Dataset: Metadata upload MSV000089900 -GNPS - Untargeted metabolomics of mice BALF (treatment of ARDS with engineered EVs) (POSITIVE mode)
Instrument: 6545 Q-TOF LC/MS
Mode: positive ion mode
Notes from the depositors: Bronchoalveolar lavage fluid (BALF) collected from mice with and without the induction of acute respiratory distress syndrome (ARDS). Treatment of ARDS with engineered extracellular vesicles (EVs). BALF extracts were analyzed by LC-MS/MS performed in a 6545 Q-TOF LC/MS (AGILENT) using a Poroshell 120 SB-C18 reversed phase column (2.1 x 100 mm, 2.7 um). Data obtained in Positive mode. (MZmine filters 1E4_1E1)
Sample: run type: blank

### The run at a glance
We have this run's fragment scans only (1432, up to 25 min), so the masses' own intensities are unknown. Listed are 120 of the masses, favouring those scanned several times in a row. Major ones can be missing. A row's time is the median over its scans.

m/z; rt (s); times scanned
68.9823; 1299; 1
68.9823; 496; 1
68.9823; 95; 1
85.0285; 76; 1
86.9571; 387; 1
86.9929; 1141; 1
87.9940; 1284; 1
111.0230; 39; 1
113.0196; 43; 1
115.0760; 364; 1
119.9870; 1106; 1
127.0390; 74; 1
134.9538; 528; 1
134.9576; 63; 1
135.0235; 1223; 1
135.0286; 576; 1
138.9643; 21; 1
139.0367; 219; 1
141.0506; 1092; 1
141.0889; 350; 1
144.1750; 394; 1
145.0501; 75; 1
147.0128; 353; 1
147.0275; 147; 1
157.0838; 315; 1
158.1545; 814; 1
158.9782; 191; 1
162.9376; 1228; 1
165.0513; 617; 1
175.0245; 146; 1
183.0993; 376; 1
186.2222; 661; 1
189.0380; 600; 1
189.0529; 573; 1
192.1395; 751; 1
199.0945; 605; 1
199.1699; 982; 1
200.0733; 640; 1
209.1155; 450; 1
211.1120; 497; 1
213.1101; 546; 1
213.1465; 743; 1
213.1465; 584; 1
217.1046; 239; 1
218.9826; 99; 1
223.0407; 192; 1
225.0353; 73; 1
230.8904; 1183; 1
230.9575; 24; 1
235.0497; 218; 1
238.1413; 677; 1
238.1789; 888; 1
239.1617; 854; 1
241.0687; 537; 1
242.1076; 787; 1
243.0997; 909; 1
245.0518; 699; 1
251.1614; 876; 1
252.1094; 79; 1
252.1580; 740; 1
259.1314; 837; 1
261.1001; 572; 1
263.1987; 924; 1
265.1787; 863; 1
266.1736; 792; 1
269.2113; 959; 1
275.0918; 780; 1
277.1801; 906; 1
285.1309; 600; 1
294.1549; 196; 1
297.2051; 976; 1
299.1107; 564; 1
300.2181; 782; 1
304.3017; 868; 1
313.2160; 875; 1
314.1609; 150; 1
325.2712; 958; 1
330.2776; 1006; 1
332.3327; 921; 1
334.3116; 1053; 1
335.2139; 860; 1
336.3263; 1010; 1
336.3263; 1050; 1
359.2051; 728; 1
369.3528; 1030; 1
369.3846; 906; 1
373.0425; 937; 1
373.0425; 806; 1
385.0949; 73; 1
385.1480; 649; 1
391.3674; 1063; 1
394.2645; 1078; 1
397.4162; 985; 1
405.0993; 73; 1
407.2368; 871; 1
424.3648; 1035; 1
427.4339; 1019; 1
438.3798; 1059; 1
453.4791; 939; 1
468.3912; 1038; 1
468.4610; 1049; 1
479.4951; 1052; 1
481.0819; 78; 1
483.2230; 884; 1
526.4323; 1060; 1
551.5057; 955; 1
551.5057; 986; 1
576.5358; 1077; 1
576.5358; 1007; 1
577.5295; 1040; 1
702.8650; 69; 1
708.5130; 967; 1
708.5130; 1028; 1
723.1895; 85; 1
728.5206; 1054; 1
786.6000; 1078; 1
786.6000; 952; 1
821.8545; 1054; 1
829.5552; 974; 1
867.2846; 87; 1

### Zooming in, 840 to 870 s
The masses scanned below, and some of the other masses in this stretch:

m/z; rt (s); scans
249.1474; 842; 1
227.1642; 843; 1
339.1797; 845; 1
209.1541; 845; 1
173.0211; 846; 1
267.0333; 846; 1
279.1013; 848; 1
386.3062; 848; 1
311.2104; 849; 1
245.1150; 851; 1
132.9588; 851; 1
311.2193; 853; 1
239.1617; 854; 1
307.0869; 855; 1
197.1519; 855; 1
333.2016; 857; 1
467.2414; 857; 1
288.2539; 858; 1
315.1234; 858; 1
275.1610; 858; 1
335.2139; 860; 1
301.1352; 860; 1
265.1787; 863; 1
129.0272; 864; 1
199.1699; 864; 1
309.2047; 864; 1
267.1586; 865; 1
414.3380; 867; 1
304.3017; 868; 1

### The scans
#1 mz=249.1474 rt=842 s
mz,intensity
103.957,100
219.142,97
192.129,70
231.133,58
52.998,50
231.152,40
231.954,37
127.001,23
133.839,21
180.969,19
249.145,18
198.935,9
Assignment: Ion formula C13H22NaO3+; adduct and structure open. Another ion of the same compound would help confirm this. Much of the strong signal is not assigned to this ion.

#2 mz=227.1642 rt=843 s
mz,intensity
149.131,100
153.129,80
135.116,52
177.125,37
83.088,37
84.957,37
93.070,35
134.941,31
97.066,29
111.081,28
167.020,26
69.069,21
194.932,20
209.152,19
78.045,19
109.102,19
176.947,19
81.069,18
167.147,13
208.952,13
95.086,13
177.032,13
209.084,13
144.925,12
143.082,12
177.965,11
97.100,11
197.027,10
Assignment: Ion formula C13H23O3+; adduct and structure open. (p = 0.99).
Chance of each structure for C13H22O3 [M+H]+:
- Methyl dihydrojasmonate, CCCCCC1C(=O)CCC1CC(=O)OC, p=0.35
- methyl 2-[2-(3-methylbutyl)-3-oxocyclopentyl]acetate, COC(=O)CC1CCC(=O)C1CCC(C)C, p=0.11
- not listed, p=0.54
Fragment ions:
- 153.129 = C10H17O+
- 149.131 = C11H17+
- 135.116 = C10H15+
- 111.081 = C7H11O+
- 109.102 = C8H13+
- 97.100 = C7H13+
- 97.066 = C6H9O+
- 95.086 = C7H11+
- 93.070 = C7H9+
- 81.069 = C6H9+
- 69.069 = C5H9+

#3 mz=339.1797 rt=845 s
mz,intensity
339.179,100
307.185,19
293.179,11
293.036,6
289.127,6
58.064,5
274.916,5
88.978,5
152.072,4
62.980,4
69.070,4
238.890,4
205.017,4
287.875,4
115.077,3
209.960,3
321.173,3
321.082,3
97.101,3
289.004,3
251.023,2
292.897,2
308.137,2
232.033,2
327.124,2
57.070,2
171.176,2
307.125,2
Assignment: Losses from the precursor: CH5N to 308.137.

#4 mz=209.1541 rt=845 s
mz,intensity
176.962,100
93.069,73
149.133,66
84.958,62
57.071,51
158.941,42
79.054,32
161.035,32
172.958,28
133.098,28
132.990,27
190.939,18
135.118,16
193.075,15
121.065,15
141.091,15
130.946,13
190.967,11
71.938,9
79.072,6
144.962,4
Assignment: Ion formula probably C13H21O2+. Much of the strong signal is not assigned to this ion.

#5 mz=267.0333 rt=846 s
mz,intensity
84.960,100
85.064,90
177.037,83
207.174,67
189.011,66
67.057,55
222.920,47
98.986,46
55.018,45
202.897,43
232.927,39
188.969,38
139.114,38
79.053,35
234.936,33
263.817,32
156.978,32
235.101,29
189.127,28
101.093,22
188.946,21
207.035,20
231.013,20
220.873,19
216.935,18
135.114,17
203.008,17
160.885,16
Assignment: Losses from the precursor: 2 H2O to 231.013.

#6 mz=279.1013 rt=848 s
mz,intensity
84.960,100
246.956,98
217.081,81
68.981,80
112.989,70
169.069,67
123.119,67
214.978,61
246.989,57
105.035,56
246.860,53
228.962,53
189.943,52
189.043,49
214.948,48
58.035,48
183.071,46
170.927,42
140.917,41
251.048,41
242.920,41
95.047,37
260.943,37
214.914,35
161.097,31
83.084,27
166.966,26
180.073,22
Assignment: Unassigned.

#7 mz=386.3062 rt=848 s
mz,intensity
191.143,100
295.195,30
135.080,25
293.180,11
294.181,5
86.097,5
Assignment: Tentatively 2,2'-Methylenebis(6-tert-butyl-4-ethylphenol), CCc1cc(Cc2cc(CC)cc(C(C)(C)C)c2O)c(O)c(C(C)(C)C)c1 (C25H36O2, [M+NH4]+). (p = 0.57). Likely class: Benzene and substituted derivatives.
Chance of each structure for C25H36O2 [M+NH4]+:
- 2,2'-Methylenebis(6-tert-butyl-4-ethylphenol), CCc1cc(Cc2cc(CC)cc(C(C)(C)C)c2O)c(O)c(C(C)(C)C)c1, p=0.57
- COc1c(Cc2cc(C)cc(C(C)(C)C)c2OC)cc(C)cc1C(C)(C)C, p=0.16
- not listed, p=0.27
Fragment ions:
- 191.143 = C13H19O+
- 135.080 = C9H11O+

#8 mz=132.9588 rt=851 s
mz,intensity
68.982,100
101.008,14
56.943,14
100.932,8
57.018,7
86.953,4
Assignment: Reads as inorganic or metal-containing ion. (p = 0.80)

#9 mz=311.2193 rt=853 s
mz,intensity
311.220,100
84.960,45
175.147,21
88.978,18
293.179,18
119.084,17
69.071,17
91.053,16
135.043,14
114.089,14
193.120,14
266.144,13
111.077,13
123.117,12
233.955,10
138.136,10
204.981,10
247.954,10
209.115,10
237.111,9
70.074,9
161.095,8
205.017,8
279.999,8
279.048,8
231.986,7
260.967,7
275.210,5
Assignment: Unknown.

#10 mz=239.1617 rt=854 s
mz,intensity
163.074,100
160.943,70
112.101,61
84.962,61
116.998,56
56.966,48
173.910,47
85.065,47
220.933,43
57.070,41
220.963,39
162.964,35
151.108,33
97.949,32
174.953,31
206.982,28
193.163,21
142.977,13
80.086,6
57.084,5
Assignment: Ion formula probably C12H24NaO3+. Another ion of the same compound would help confirm this. Much of the strong signal is not assigned to this ion.

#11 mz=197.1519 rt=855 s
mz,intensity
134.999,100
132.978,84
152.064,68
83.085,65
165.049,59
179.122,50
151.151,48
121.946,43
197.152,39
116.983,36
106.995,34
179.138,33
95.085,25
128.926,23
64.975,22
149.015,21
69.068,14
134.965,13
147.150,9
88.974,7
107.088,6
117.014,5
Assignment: Ion formula probably C12H21O2+. A better scan would help confirm this. Much of the strong signal is not assigned to this ion.

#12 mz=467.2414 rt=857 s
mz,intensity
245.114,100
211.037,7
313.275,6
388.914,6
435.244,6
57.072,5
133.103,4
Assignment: Formula candidates: C23H35N2O8+ 0.16.

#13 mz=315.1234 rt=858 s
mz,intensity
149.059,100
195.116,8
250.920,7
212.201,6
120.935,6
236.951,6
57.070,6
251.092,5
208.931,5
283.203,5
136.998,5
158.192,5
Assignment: Ion formula probably C18H19O5+. (p = 0.58).
Chance of each structure for C18H18O5 [M+H]+:
- Diethylene glycol dibenzoate, O=C(OCCOCCOC(=O)c1ccccc1)c1ccccc1, p=0.43
- not listed, p=0.57
Fragment ions:
- 251.092 = C13H15O5+
- 195.116 = C15H15+
- 149.059 = C9H9O2+
- 57.070 = C4H9+

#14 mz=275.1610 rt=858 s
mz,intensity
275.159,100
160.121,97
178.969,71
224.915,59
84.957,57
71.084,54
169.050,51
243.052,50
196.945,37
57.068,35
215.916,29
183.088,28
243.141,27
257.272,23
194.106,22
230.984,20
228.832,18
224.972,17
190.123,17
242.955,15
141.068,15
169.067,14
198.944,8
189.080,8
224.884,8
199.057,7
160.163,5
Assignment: Not annotated.

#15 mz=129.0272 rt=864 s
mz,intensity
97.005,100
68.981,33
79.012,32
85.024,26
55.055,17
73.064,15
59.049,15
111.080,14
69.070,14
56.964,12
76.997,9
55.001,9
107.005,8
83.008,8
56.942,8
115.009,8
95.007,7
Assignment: No annotation.

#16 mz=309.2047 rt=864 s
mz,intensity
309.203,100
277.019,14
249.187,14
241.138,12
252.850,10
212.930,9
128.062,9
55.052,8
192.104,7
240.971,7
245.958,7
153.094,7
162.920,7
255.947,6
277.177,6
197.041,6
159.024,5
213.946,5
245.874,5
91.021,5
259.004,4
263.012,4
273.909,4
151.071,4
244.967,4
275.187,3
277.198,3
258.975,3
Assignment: Losses from the precursor: CH4O to 277.177.

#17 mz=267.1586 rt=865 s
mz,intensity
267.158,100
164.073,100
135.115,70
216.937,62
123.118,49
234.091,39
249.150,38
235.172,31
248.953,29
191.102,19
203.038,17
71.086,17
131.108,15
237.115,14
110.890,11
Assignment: Losses from the precursor: H2O to 249.150, C5H8O4 to 135.115.

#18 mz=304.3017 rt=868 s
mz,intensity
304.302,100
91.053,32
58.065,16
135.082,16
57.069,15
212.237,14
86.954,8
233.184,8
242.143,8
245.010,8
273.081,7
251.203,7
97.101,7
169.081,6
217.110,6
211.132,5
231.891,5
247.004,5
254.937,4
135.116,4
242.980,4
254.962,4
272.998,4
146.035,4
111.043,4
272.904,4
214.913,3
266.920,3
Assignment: [M]+ of C21H38N; a weak lead is Benzododecinium, CCCCCCCCCCCC[N+](C)(C)Cc1ccccc1 or something close to it.

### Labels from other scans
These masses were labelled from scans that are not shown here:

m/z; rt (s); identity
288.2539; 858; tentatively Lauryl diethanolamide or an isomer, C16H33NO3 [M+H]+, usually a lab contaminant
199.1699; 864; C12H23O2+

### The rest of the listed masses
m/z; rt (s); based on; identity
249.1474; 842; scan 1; probably C13H22NaO3+ (the spectrum may be mixed)
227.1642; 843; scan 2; C13H23O3+
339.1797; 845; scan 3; unknown
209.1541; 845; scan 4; tentatively C13H21O2+ (the spectrum may be mixed)
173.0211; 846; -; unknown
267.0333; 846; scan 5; unknown
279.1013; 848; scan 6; unknown
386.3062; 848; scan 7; tentatively 2,2'-Methylenebis(6-tert-butyl-4-ethylphenol), C25H36O2 [M+NH4]+, usually a lab contaminant
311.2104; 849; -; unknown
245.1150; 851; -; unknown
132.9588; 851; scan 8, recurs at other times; probably an inorganic or metal-containing ion (perhaps background, or a peak's tail)
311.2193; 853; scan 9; unknown
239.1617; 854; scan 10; tentatively C12H24NaO3+ (the spectrum may be mixed)
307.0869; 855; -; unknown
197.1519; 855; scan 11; tentatively C12H21O2+ (the spectrum may be mixed)
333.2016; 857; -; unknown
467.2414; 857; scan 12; unknown
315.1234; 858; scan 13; tentatively C18H19O5+
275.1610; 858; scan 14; unknown
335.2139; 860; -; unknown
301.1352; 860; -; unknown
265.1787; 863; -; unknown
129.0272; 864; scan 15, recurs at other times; unknown (perhaps background, or a peak's tail)
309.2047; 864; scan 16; unknown
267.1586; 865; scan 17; unknown
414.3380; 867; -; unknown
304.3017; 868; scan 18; tentatively Benzododecinium or an isomer, C21H38N [M]+, usually a lab contaminant